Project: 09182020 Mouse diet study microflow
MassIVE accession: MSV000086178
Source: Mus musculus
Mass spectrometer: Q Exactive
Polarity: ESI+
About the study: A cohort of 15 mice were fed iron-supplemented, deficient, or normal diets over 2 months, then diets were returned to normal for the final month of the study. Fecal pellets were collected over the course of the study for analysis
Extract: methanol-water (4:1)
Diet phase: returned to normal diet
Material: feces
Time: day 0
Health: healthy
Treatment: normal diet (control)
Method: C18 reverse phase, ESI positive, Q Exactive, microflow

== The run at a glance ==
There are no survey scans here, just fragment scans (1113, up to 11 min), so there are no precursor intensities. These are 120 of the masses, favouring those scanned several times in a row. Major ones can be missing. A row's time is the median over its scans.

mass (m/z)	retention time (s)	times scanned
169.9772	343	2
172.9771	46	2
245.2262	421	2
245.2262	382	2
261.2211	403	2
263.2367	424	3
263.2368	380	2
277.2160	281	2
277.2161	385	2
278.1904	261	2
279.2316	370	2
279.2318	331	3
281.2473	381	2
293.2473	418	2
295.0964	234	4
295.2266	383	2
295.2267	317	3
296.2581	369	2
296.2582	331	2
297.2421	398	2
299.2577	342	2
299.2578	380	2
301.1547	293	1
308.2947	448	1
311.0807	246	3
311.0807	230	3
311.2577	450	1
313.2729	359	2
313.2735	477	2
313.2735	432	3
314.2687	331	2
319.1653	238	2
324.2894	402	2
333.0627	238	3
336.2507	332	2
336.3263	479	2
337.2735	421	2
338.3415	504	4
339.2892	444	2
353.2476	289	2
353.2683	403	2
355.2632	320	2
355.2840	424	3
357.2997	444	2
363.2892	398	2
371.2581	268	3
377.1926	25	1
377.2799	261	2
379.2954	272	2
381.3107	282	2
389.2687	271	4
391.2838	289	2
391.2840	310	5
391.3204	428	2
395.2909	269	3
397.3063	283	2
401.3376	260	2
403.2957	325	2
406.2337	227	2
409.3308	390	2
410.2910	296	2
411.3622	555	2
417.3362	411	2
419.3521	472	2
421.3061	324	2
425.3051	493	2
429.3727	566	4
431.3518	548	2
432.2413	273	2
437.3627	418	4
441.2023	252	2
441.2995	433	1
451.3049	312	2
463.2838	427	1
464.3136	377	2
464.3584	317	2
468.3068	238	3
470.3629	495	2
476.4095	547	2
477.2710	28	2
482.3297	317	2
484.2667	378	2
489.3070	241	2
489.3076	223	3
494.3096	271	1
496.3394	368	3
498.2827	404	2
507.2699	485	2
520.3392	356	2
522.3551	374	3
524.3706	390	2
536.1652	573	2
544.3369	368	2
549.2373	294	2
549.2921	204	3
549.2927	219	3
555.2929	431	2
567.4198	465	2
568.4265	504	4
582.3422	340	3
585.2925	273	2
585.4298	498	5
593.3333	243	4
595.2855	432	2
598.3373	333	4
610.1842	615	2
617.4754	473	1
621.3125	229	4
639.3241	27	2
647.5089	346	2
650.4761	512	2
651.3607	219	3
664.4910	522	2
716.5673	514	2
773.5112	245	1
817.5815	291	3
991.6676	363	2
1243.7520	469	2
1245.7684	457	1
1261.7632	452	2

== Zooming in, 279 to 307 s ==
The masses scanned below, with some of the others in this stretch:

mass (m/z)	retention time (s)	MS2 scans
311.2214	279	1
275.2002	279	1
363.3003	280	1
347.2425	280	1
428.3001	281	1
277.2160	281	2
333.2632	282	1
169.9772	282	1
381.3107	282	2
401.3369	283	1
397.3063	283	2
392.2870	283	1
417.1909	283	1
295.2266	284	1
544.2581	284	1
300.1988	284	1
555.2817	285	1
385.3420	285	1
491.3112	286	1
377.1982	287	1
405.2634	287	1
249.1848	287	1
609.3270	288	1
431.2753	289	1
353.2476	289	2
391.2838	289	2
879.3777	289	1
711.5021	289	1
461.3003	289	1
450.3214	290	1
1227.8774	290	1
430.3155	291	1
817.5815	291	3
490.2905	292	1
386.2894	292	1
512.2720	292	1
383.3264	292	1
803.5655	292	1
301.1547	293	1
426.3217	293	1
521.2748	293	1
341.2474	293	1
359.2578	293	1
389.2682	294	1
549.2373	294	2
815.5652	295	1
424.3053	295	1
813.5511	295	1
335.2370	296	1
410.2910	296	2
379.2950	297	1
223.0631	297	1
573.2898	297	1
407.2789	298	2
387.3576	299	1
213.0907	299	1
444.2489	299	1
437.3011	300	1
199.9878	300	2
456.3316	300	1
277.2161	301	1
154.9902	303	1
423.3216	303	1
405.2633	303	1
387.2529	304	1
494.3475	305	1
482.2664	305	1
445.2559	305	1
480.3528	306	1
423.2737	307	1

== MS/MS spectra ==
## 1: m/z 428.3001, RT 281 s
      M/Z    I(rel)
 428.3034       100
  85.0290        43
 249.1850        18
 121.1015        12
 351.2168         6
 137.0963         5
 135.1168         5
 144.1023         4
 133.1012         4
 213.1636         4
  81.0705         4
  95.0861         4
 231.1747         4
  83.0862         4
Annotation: CAR 16:2;O2, C23H41NO6, [M+H]+; acylcarnitine by its class-specific fragments. Only the carbons, unsaturation and extra oxygens of the chain are known.
Peak assignments: 81.0705 C6H9+ | 83.0862 C6H11+ | 85.0290 C4H5O2+ | 95.0861 C7H11+ | 121.1015 C9H13+ | 133.1012 C10H13+ | 135.1168 C10H15+ | 137.0963 C9H13O+ | 144.1023 C7H14NO2+ | 213.1636 C16H21+ | 231.1747 C16H23O+ | 249.1850 C16H25O2+ | 351.2168 C20H31O5+ | 428.3034 C23H42NO6+ precursor

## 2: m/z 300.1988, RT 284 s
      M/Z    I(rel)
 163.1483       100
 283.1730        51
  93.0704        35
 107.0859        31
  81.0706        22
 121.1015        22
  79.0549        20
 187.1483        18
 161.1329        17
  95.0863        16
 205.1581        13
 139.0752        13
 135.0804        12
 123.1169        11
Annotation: Ion formula C16H30NO2S+; adduct and structure open. (p = 0.93).
Peak assignments: 79.0549 C6H7+ | 81.0706 C6H9+ | 93.0704 C7H9+ | 95.0863 C7H11+ | 107.0859 C8H11+ | 121.1015 C9H13+ | 123.1169 C9H15+ | 135.0804 C9H11O+ | 139.0752 C8H11O2+ | 161.1329 C12H17+ | 163.1483 C12H19+ | 187.1483 C14H19+ | 283.1730 C16H27O2S+ (loss of NH3)

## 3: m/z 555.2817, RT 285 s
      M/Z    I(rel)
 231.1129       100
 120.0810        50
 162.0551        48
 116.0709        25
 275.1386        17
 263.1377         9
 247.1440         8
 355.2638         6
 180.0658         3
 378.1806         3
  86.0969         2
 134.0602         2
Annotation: Likely formula C29H38N4O7 ([M+H]+, ion C29H39N4O7+). (p = 0.86).
Peak assignments: 116.0709 C5H10NO2+ | 120.0810 C8H10N+ | 162.0551 C9H8NO2+ | 231.1129 C13H15N2O2+ | 247.1440 C14H19N2O2+ | 355.2638 C24H35O2+
Possible structures for C29H38N4O7 [M+H]+ (probability): CC(C)CC(N)C(=O)NC(C(=O)NC(Cc1ccccc1)C(=O)N1CCCC1C(=O)O)C(O)c1ccc(O)cc1 (in silico) 14% | CC(C)CC(NC(=O)C(N)C(O)c1ccc(O)cc1)C(=O)NC(Cc1ccccc1)C(=O)N1CCCC1C(=O)O (in silico) 3% | something else 83%

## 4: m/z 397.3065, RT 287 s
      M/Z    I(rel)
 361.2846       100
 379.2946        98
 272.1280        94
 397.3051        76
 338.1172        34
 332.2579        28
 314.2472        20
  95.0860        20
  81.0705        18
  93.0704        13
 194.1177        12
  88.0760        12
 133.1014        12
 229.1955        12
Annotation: Ion formula probably C22H41N2O4+.

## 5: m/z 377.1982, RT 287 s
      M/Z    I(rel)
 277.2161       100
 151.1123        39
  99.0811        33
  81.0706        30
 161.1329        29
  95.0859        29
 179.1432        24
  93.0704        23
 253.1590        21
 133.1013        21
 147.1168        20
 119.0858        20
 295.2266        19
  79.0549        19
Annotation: Candidate ion formulas, none certain: C20H30N2O3P+, score 0.86. If right, neutral C20H29N2O3P, [M+H]+. Under C20H30N2O3P+: fragments: 161.1329 C12H17+, 147.1168 C11H15+, 133.1013 C10H13+, 119.0858 C9H11+, 95.0859 C7H11+, 93.0704 C7H9+, 81.0706 C6H9+, 79.0549 C6H7+. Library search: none.

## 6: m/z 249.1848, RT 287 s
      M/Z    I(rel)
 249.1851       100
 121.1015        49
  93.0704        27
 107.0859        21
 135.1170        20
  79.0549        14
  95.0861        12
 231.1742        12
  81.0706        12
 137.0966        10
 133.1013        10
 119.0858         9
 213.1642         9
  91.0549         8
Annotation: Ion formula C16H25O2+; adduct and structure open. (p = 1.00).
Peak assignments: 79.0549 C6H7+ | 81.0706 C6H9+ | 91.0549 C7H7+ | 93.0704 C7H9+ | 95.0861 C7H11+ | 107.0859 C8H11+ | 119.0858 C9H11+ | 121.1015 C9H13+ | 133.1013 C10H13+ | 135.1170 C10H15+ | 137.0966 C9H13O+ | 213.1642 C16H21+ (loss of 2 H2O) | 231.1742 C16H23O+ (loss of H2O) | 249.1851 C16H25O2+ precursor

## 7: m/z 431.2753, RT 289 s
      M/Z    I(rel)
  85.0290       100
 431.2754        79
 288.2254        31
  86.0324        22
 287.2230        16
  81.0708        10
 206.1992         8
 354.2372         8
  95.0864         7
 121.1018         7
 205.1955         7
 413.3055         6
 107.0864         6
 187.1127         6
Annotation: Ion formula probably C24H40NaO5+. This scan alone may not settle the call. (p = 0.74).
Peak assignments: 81.0708 C6H9+ | 85.0290 C4H5O2+ | 95.0864 C7H11+ | 107.0864 C8H11+ | 121.1018 C9H13+ | 187.1127 C13H15O+ | 205.1955 C15H25+ | 287.2230 C16H31O4+ | 431.2754 C24H40NaO5+ precursor

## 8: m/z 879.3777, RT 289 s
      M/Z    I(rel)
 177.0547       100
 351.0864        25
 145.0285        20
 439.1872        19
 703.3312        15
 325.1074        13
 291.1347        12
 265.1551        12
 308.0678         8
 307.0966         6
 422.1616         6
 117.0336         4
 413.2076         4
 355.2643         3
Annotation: Likely formula C48H54N4O12 ([M+H]+, ion C48H55N4O12+). (p = 0.87).
Peak assignments: 117.0336 C8H5O+ | 145.0285 C9H5O2+ | 177.0547 C10H9O3+ | 265.1551 C14H21N2O3+ | 291.1347 C15H19N2O4+ | 307.0966 C19H15O4+ | 308.0678 C16H10N3O4+ | 325.1074 C19H17O5+ | 351.0864 C20H15O6+ | 413.2076 C23H29N2O5+ | 422.1616 C24H24NO6+ | 439.1872 C24H27N2O6+

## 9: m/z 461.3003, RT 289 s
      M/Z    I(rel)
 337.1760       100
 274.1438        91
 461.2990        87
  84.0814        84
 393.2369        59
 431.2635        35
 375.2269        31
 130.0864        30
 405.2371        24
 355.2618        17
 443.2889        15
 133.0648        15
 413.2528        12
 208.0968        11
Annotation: Candidate ion formulas, none certain: C26H41N2O5+, score 0.84. If right, neutral C26H40N2O5, [M+H]+. Under C26H41N2O5+: fragments: 337.1760 C17H25N2O5+, 274.1438 C16H20NO3+, 208.0968 C11H14NO3+, 133.0648 C9H9O+, 130.0864 C6H12NO2+, 84.0814 C5H10N+. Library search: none.

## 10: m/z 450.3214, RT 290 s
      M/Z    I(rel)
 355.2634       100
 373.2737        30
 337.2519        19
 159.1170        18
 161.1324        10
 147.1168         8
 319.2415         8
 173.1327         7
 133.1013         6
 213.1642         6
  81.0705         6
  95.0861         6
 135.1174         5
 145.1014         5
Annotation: Likely formula C26H40O5 ([M+NH4]+, ion C26H44NO5+). (p = 0.84). Class: Steroids and steroid derivatives.
Peak assignments: 81.0705 C6H9+ | 95.0861 C7H11+ | 133.1013 C10H13+ | 135.1174 C10H15+ | 145.1014 C11H13+ | 147.1168 C11H15+ | 159.1170 C12H15+ | 161.1324 C12H17+ | 173.1327 C13H17+ | 213.1642 C16H21+ | 355.2634 C24H35O2+ | 373.2737 C24H37O3+ (loss of C2H7NO2)
Possible structures for C26H40O5 [M+NH4]+ (probability): CC(=O)OC1CCC2(C)C(CC(=O)C3C2CCC2(C)C(C(C)CCC(=O)O)CCC32)C1 10% | CC(=O)OC1CCC2(C)C(C1)C(=O)CC1C2CCC2(C)C(C(C)CCC(=O)O)CCC12 (in silico) 4% | something else 86%

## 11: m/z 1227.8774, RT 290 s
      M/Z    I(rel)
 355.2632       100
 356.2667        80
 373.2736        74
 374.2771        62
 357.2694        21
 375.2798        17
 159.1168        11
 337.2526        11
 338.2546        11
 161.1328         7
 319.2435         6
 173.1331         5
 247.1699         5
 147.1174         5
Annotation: By mass alone: 173.1331 C13H17+, 161.1328 C12H17+, 159.1168 C12H15+. No confident formula. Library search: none.

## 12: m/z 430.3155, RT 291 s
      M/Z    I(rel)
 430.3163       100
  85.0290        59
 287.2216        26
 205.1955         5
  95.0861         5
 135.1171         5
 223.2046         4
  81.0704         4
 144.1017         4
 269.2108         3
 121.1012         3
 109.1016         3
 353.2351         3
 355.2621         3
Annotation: Level 3: CAR 16:1;O2 | C23H43NO6 | [M+H]+.
Peak assignments: 81.0704 C6H9+ | 85.0290 C4H5O2+ | 95.0861 C7H11+ | 109.1016 C8H13+ | 121.1012 C9H13+ | 135.1171 C10H15+ | 144.1017 C7H14NO2+ | 205.1955 C15H25+ | 269.2108 C16H29O3+ | 287.2216 C16H31O4+ | 430.3163 C23H44NO6+ precursor

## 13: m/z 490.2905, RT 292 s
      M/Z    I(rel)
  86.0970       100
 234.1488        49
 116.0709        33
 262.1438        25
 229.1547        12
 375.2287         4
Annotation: Likely formula C26H39N3O6 ([M+H]+, ion C26H40N3O6+). (p = 0.86). Class: Carboxylic acids and derivatives.
Peak assignments: 86.0970 C5H12N+ | 116.0709 C5H10NO2+ | 229.1547 C11H21N2O3+ | 234.1488 C14H20NO2+ | 262.1438 C15H20NO3+ | 375.2287 C21H31N2O4+

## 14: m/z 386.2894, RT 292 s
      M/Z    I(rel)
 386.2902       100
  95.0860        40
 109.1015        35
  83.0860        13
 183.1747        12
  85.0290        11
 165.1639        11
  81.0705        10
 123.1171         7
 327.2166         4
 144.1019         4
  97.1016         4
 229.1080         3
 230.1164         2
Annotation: Ion formula C21H40NO5+; adduct and structure open. (p = 1.00).
Peak assignments: 81.0705 C6H9+ | 83.0860 C6H11+ | 85.0290 C4H5O2+ | 95.0860 C7H11+ | 97.1016 C7H13+ | 109.1015 C8H13+ | 123.1171 C9H15+ | 144.1019 C7H14NO2+ | 165.1639 C12H21+ | 183.1747 C12H23O+ | 229.1080 C11H17O5+ | 327.2166 C18H31O5+ (loss of C3H9N) | 386.2902 C21H40NO5+ precursor

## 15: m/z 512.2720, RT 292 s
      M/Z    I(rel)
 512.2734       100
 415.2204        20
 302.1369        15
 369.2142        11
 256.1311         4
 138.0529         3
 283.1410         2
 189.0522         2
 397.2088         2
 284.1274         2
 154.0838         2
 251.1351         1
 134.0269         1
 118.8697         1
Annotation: Elutes with scan 13, and together they fit one molecule, C26H39N3O6, as [M+H]+ there and [M+Na]+ here. The ion is then C26H39N3NaO6+.
Peak assignments: 138.0529 C5H9NNaO2+ | 154.0838 C6H13NNaO2+ | 189.0522 C9H10NaO3+ | 256.1311 C14H19NNaO2+ | 302.1369 C15H21NNaO4+ | 415.2204 C21H32N2NaO5+ (loss of C5H7NO) | 512.2734 C26H39N3NaO6+ precursor

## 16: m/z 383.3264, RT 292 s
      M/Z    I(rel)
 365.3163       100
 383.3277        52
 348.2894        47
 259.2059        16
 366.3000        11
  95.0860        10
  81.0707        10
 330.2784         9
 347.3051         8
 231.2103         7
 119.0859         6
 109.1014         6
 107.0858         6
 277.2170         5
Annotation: Likely formula C22H42N2O3 ([M+H]+, ion C22H43N2O3+). (p = 0.92).
Peak assignments: 81.0707 C6H9+ | 95.0860 C7H11+ | 107.0858 C8H11+ | 109.1014 C8H13+ | 119.0859 C9H11+ | 365.3163 C22H41N2O2+ (loss of H2O) | 366.3000 C22H40NO3+ (loss of NH3) | 383.3277 C22H43N2O3+ precursor

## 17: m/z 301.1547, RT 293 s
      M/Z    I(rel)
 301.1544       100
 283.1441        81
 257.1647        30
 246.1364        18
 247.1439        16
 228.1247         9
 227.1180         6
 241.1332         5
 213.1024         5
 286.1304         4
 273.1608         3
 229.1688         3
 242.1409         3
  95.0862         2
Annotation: Likely formula C17H20N2O3 ([M+H]+, ion C17H21N2O3+). (p = 0.82).
Peak assignments: 213.1024 C13H13N2O+ (loss of C4H8O2) | 227.1180 C14H15N2O+ (loss of C3H6O2) | 241.1332 C15H17N2O+ (loss of C2H4O2) | 246.1364 C14H18N2O2+• | 247.1439 C14H19N2O2+ (loss of C3H2O) | 257.1647 C16H21N2O+ (loss of CO2) | 273.1608 C16H21N2O2+ (loss of CO) | 283.1441 C17H19N2O2+ (loss of H2O) | 301.1544 C17H21N2O3+ precursor
Possible structures for C17H20N2O3 [M+H]+ (probability): C=CC1=C(C)C(=O)NC1=Cc1[nH]c(C)c(CCC(=O)O)c1C 16% | something else 84%

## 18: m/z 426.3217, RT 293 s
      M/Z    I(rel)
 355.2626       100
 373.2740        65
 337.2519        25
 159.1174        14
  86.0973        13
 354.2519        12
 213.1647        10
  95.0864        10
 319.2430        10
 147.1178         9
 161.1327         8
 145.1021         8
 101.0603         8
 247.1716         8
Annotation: Ion formula C24H44NO5+; adduct and structure open.

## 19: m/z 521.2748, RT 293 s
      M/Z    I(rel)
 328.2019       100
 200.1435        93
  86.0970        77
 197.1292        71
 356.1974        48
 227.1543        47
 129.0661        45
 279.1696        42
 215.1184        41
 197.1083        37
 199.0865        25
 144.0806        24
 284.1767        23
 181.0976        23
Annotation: By mass alone: 129.0661 C5H9N2O2+, 86.0970 C5H12N+. No confident formula. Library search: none.

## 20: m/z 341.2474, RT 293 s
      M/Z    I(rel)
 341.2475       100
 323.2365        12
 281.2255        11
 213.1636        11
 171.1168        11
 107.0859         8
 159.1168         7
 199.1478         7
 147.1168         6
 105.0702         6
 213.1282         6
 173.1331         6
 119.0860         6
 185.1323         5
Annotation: Likely formula C23H36O4 ([M+H-2H2O]+, ion C23H33O2+). (p = 0.85). Class: Steroids and steroid derivatives.
Peak assignments: 105.0702 C8H9+ | 107.0859 C8H11+ | 119.0860 C9H11+ | 147.1168 C11H15+ | 159.1168 C12H15+ | 171.1168 C13H15+ | 173.1331 C13H17+ | 185.1323 C14H17+ | 199.1478 C15H19+ | 213.1282 C15H17O+ | 213.1636 C16H21+ | 341.2475 C23H33O2+ precursor
Possible structures for C23H36O4 [M+H-2H2O]+ (probability): CC(CC(=O)O)C1CCC2C3C=CC4CC(O)CCC4(C)C3CC(O)C12C 8% | CC(CC(=O)O)C1C=CC2C3C(O)CC4CC(O)CCC4(C)C3CCC12C (in silico) 3% | something else 89%

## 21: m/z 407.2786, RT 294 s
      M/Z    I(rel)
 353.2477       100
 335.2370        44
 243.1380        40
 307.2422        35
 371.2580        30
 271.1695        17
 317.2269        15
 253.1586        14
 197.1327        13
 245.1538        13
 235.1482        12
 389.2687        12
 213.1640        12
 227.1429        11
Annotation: C24H38O5, seen as [M+H]+. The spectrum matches 3-alpha-7-beta-12-keto, C1C(O)C2C(CC(=O)C3(C)C(C(C)CCC(=O)O)CCC23)C2(C)CCC(O)CC12 (MSI level 2).
Peak assignments: 197.1327 C15H17+ | 213.1640 C16H21+ | 245.1538 C16H21O2+ | 307.2422 C23H31+ | 317.2269 C24H29+ | 335.2370 C24H31O+ | 353.2477 C24H33O2+ (loss of 3 H2O) | 371.2580 C24H35O3+ (loss of 2 H2O) | 389.2687 C24H37O4+ (loss of H2O)

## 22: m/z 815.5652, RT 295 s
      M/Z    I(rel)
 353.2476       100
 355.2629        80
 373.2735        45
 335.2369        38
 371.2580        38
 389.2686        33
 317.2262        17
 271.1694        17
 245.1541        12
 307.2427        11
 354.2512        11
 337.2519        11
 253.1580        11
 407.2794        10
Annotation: No confident formula. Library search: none.

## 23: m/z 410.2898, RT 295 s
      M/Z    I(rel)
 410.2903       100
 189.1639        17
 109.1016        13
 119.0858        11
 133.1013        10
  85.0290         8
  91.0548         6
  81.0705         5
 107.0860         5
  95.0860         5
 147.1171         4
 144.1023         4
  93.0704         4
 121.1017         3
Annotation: [M+H]+ of CAR 16:3;O, C23H39NO5 (rule-based lipid annotation).
Peak assignments: 81.0705 C6H9+ | 85.0290 C4H5O2+ | 91.0548 C7H7+ | 93.0704 C7H9+ | 95.0860 C7H11+ | 107.0860 C8H11+ | 109.1016 C8H13+ | 119.0858 C9H11+ | 121.1017 C9H13+ | 133.1013 C10H13+ | 144.1023 C7H14NO2+ | 147.1171 C11H15+ | 189.1639 C14H21+ | 410.2903 C23H40NO5+ precursor

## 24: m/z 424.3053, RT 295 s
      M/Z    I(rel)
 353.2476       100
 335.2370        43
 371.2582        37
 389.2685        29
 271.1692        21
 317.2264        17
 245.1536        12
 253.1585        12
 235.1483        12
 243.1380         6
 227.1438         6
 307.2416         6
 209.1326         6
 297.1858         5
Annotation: Comes out with scan 21, and the two masses fit one molecule, C24H38O5, as [M+H]+ there and [M+NH4]+ here. From this scan alone: Tentatively 7-Ketodeoxycholic acid, CC(CCC(=O)O)C1CCC2C3C(=O)CC4CC(O)CCC4(C)C3CC(O)C12C (C24H38O5, [M+NH4]+). (p = 0.66). Class: Steroids and steroid derivatives.
Peak assignments: 209.1326 C16H17+ | 227.1438 C16H19O+ | 335.2370 C24H31O+ | 353.2476 C24H33O2+ | 371.2582 C24H35O3+ (loss of 2 H2O + NH3) | 389.2685 C24H37O4+ (loss of H2O + NH3)
Possible structures for C24H38O5 [M+NH4]+ (probability): 7-Ketodeoxycholic acid, CC(CCC(=O)O)C1CCC2C3C(=O)CC4CC(O)CCC4(C)C3CC(O)C12C 66% | something else 34%

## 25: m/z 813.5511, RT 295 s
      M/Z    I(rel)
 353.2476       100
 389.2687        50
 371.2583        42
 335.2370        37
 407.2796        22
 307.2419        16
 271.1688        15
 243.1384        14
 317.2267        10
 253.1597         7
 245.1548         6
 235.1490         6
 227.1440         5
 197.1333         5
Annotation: Elutes with scan 21, and together they fit one molecule, C24H38O5, as [M+H]+ there and [2M+H]+ here. The ion is then C48H77O10+.
Peak assignments: 197.1333 C15H17+ | 227.1440 C16H19O+ | 235.1490 C18H19+ | 243.1384 C16H19O2+ | 245.1548 C16H21O2+ | 253.1597 C18H21O+ | 307.2419 C23H31+ | 317.2267 C24H29+ | 335.2370 C24H31O+ | 353.2476 C24H33O2+ | 371.2583 C24H35O3+ | 389.2687 C24H37O4+ | 407.2796 C24H39O5+

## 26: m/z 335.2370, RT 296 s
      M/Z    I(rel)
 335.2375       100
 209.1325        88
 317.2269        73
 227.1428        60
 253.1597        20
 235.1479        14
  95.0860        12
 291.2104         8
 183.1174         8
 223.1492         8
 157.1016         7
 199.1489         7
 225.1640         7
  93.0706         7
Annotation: Ion formula probably C24H31O+. (p = 0.85).
Peak assignments: 93.0706 C7H9+ | 95.0860 C7H11+ | 157.1016 C12H13+ | 183.1174 C14H15+ | 199.1489 C15H19+ | 209.1325 C16H17+ | 223.1492 C17H19+ | 225.1640 C17H21+ | 227.1428 C16H19O+ | 235.1479 C18H19+ | 253.1597 C18H21O+ (loss of C6H10) | 317.2269 C24H29+ (loss of H2O) | 335.2375 C24H31O+ precursor

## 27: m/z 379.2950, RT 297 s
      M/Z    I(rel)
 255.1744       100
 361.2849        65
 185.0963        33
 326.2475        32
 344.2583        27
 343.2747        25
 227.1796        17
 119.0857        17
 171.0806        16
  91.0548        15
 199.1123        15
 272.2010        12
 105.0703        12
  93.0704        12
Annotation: Likely formula C22H38N2O3 ([M+H]+, ion C22H39N2O3+). (p = 0.85).
Peak assignments: 91.0548 C7H7+ | 93.0704 C7H9+ | 105.0703 C8H9+ | 119.0857 C9H11+ | 171.0806 C12H11O+ | 185.0963 C13H13O+ | 199.1123 C14H15O+ | 343.2747 C22H35N2O+ (loss of 2 H2O) | 344.2583 C22H34NO2+ (loss of H2O + NH3) | 361.2849 C22H37N2O2+ (loss of H2O)

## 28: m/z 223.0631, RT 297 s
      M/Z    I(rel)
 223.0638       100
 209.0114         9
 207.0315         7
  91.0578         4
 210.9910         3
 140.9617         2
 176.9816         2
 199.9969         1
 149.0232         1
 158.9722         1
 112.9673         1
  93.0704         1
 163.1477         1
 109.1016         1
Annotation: Reads as chromium adduct ion (CrC7H18NO2Na+). (p = 0.59)

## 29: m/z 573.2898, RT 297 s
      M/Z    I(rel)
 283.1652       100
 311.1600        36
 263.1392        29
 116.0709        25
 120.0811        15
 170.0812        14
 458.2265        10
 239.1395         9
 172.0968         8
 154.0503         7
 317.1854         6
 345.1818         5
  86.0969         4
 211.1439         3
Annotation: By mass alone: 172.0968 C8H14NO3+, 170.0812 C8H12NO3+, 154.0503 C7H8NO3+, 120.0811 C8H10N+, 116.0709 C5H10NO2+. No confident formula. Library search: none.

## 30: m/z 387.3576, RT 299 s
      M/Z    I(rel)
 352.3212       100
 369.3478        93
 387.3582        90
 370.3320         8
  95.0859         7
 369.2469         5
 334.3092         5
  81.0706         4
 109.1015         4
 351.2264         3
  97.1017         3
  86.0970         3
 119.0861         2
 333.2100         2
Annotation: Likely formula C22H46N2O3 ([M+H]+, ion C22H47N2O3+). (p = 0.83).
Peak assignments: 81.0706 C6H9+ | 95.0859 C7H11+ | 352.3212 C22H42NO2+ (loss of H2O + NH3) | 369.3478 C22H45N2O2+ (loss of H2O) | 370.3320 C22H44NO3+ (loss of NH3) | 387.3582 C22H47N2O3+ precursor
Possible structures for C22H46N2O3 [M+H]+ (probability): CCCCCCCCC(O)C(O)CCCCCCCC(=O)NCCCCN (in silico) 10% | something else 90%

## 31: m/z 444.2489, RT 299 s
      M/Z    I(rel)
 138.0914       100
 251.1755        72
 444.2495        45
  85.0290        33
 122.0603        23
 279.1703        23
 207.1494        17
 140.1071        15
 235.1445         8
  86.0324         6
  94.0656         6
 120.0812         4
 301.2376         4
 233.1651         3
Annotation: Candidate ion formulas, none certain: C24H34N3O5+, score 0.80. If right, neutral C24H33N3O5, [M+H]+. Under C24H34N3O5+: fragments: 279.1703 C15H23N2O3+, 251.1755 C14H23N2O2+, 235.1445 C13H19N2O2+, 207.1494 C12H19N2O+, 140.1071 C8H14NO+, 138.0914 C8H12NO+, 122.0603 C7H8NO+, 120.0812 C8H10N+, 94.0656 C6H8N+, 85.0290 C4H5O2+. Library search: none.

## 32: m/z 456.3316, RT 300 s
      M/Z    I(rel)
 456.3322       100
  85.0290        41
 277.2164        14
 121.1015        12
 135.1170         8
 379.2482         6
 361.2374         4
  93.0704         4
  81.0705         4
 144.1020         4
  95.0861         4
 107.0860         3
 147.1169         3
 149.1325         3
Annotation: Fragments are those of a acylcarnitine. Mass fits CAR 18:2;O2, C25H45NO6, as [M+H]+. The places of the oxygens and of any double bond are not determined.
Peak assignments: 81.0705 C6H9+ | 85.0290 C4H5O2+ | 93.0704 C7H9+ | 95.0861 C7H11+ | 107.0860 C8H11+ | 121.1015 C9H13+ | 135.1170 C10H15+ | 144.1020 C7H14NO2+ | 147.1169 C11H15+ | 149.1325 C11H17+ | 277.2164 C18H29O2+ | 361.2374 C22H33O4+ | 379.2482 C22H35O5+ | 456.3322 C25H46NO6+ precursor

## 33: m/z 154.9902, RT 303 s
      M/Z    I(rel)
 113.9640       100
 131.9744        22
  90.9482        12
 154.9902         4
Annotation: Likely inorganic or metal-containing ion. (p = 0.80)

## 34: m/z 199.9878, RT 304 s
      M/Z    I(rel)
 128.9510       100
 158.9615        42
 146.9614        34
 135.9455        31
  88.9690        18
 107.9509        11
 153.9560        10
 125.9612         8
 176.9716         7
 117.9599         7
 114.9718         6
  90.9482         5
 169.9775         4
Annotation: Likely inorganic or metal-containing ion. (p = 0.80)

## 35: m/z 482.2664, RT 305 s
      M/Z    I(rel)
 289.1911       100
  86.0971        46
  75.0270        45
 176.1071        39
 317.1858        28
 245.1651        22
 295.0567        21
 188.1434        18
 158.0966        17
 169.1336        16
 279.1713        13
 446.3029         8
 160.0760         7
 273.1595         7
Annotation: By mass alone: 169.1336 C9H17N2O+, 158.0966 C11H12N+, 86.0971 C5H12N+. No confident formula. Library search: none.

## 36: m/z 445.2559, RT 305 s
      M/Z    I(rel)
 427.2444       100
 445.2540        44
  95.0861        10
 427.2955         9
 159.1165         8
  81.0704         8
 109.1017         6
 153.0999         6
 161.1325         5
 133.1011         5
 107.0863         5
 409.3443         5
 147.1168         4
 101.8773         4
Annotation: Likely formula C24H38O6 ([M+Na]+, ion C24H38NaO6+).

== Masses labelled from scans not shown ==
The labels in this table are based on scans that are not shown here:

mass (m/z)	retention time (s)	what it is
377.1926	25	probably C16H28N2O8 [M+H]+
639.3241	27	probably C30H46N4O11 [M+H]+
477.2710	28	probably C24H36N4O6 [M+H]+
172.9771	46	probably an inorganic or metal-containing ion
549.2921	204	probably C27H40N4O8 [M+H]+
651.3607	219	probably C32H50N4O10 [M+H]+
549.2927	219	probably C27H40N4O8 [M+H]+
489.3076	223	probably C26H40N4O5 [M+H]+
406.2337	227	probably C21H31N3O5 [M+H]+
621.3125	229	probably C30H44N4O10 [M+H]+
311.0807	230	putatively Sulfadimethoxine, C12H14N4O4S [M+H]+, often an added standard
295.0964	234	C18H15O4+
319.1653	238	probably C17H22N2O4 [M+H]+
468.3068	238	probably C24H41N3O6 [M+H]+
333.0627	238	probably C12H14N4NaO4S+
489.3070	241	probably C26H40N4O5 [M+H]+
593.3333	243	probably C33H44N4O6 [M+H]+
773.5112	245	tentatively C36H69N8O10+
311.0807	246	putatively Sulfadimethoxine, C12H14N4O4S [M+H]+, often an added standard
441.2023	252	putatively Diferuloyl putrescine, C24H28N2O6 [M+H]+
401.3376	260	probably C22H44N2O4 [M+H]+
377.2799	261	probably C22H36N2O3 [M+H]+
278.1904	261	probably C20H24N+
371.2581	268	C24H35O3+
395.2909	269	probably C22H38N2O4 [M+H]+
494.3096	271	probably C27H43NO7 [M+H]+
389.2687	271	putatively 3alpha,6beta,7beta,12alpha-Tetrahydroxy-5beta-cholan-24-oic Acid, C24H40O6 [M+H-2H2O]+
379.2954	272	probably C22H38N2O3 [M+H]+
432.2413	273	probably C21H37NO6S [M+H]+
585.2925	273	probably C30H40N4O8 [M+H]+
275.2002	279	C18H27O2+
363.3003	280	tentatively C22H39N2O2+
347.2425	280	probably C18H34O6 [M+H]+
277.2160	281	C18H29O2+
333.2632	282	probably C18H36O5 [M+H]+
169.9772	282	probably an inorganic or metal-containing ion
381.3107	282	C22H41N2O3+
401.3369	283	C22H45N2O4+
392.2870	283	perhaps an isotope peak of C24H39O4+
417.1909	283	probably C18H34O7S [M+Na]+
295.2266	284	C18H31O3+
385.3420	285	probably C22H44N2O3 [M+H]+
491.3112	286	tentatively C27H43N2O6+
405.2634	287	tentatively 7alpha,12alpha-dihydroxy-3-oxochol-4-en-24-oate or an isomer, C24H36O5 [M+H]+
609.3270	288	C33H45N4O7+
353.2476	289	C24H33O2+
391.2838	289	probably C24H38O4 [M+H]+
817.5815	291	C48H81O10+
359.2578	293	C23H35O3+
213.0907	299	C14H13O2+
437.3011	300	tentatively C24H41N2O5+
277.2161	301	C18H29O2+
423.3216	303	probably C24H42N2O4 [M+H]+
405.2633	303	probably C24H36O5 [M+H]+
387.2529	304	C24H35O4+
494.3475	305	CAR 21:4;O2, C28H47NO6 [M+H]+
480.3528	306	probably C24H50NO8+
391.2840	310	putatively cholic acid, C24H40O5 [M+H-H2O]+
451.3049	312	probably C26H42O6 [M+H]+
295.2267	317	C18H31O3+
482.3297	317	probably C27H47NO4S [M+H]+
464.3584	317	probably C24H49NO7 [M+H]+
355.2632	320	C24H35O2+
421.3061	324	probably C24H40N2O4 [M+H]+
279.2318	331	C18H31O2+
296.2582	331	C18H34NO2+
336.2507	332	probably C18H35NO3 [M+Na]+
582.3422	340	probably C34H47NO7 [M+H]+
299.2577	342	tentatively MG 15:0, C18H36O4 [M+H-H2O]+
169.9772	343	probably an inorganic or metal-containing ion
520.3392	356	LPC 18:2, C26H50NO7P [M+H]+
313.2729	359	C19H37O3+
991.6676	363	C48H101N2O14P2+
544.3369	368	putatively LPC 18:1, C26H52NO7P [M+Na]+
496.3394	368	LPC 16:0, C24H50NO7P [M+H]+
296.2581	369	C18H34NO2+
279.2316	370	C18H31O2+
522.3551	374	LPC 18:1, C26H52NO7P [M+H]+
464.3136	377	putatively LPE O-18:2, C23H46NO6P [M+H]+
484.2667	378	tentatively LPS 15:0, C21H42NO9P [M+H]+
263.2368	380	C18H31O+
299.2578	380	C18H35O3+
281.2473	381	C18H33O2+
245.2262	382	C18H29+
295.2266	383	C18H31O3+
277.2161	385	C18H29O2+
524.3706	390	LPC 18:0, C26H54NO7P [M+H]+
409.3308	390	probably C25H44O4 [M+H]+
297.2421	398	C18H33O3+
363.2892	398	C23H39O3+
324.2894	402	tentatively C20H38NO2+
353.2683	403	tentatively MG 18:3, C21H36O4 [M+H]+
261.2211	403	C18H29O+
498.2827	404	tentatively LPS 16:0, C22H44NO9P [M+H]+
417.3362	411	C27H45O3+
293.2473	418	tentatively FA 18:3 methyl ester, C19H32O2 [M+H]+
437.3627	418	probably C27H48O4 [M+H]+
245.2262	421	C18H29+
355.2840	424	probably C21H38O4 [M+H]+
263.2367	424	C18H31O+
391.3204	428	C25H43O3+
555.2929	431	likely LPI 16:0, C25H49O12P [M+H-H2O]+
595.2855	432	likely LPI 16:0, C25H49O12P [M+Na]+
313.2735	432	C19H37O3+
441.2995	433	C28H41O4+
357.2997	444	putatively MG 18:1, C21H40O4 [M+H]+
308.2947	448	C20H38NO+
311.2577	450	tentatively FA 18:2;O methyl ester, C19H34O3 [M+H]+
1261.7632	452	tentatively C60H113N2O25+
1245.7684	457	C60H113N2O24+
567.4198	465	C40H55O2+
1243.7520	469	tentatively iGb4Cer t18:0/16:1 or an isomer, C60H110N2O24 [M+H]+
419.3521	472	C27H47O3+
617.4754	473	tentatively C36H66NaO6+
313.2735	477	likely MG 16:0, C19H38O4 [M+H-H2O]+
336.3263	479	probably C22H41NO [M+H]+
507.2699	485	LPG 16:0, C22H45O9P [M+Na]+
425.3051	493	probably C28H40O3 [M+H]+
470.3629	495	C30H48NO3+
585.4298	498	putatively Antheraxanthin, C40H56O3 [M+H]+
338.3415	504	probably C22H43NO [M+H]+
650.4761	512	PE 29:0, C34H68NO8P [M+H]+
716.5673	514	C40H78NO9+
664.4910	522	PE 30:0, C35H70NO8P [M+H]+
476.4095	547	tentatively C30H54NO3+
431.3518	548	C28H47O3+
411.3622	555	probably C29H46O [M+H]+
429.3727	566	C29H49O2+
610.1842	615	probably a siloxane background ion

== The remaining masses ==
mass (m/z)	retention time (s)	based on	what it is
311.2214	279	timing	probably [M+H-2H2O]+ of the molecule that gives 347.2425 (C18H34O6)
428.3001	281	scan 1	CAR 16:2;O2, C23H41NO6 [M+H]+
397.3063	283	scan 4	tentatively C22H41N2O4+
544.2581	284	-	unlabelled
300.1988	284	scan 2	C16H30NO2S+
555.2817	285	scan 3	probably C29H38N4O7 [M+H]+
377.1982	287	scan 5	unlabelled
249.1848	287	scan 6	C16H25O2+
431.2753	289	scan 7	tentatively C24H40NaO5+
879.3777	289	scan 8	probably C48H54N4O12 [M+H]+
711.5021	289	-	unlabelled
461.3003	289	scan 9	unlabelled
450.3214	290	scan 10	probably C26H40O5 [M+NH4]+
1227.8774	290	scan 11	unlabelled
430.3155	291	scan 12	CAR 16:1;O2, C23H43NO6 [M+H]+
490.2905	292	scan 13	probably C26H39N3O6 [M+H]+
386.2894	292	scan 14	C21H40NO5+
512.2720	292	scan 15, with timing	probably [M+Na]+ of the molecule that gives 490.2905 (C26H39N3O6)
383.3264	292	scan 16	probably C22H42N2O3 [M+H]+
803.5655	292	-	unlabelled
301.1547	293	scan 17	probably C17H20N2O3 [M+H]+
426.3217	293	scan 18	probably C24H44NO5+
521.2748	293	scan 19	unlabelled
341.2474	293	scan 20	probably C23H36O4 [M+H-2H2O]+
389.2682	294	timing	probably [M+H-H2O]+ of the molecule that gives 407.2789 (putatively 3-alpha-7-beta-12-keto)
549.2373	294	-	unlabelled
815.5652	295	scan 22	unlabelled
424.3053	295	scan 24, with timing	tentatively 7-Ketodeoxycholic acid, C24H38O5 [M+NH4]+, though it may just be [M+NH4]+ of the molecule that gives 407.2789 (putatively 3-alpha-7-beta-12-keto)
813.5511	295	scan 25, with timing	probably [2M+H]+ of the molecule that gives 407.2789 (putatively 3-alpha-7-beta-12-keto)
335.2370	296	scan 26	tentatively C24H31O+
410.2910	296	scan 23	CAR 16:3;O, C23H39NO5 [M+H]+
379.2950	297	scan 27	probably C22H38N2O3 [M+H]+
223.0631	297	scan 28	probably a chromium adduct ion
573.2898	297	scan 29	unlabelled
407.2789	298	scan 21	putatively 3-alpha-7-beta-12-keto, C24H38O5 [M+H]+
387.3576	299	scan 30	probably C22H46N2O3 [M+H]+
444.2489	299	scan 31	unlabelled
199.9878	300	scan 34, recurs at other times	probably an inorganic or metal-containing ion (perhaps background, or a peak's tail)
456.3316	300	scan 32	CAR 18:2;O2, C25H45NO6 [M+H]+
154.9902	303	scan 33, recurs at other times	probably an inorganic or metal-containing ion (perhaps background, or a peak's tail)
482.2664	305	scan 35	unlabelled
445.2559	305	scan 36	probably C24H38O6 [M+Na]+
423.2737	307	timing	probably [M+H]+ of the molecule that gives 445.2559 (C24H38O6)
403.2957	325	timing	probably [M+H-H2O]+ of the molecule that gives 421.3061 (C24H40N2O4)
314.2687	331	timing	probably [M+H]+ of the molecule that gives 336.2507 (C18H35NO3)
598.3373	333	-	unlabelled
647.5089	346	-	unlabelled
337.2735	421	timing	probably [M+H-H2O]+ of the molecule that gives 355.2840 (C21H38O4)
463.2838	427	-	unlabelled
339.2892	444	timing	probably [M+H-H2O]+ of the molecule that gives 357.2997 (putatively MG 18:1)
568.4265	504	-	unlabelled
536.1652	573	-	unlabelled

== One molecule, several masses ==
- At 280 s, 2 masses probably come from one molecule, C18H34O6: 347.2425 [M+H]+ and 311.2214 [M+H-2H2O]+.
- At 292 s, 2 masses probably come from one molecule, C26H39N3O6: 490.2905 [M+H]+ and 512.2720 [M+Na]+.
- At 298 s, 3 masses probably come from one molecule, putatively 3-alpha-7-beta-12-keto (C24H38O5): 407.2789 [M+H]+, 389.2682 [M+H-H2O]+ and 813.5511 [2M+H]+.
- At 305 s, 2 masses probably come from one molecule, C24H38O6: 445.2559 [M+Na]+ and 423.2737 [M+H]+.
- At 324 s, 2 masses probably come from one molecule, C24H40N2O4: 421.3061 [M+H]+ and 403.2957 [M+H-H2O]+.
- At 332 s, 2 masses probably come from one molecule, C18H35NO3: 336.2507 [M+Na]+ and 314.2687 [M+H]+.
- At 424 s, 2 masses probably come from one molecule, C21H38O4: 355.2840 [M+H]+ and 337.2735 [M+H-H2O]+.
- At 444 s, 2 masses probably come from one molecule, putatively MG 18:1 (C21H40O4): 357.2997 [M+H]+ and 339.2892 [M+H-H2O]+.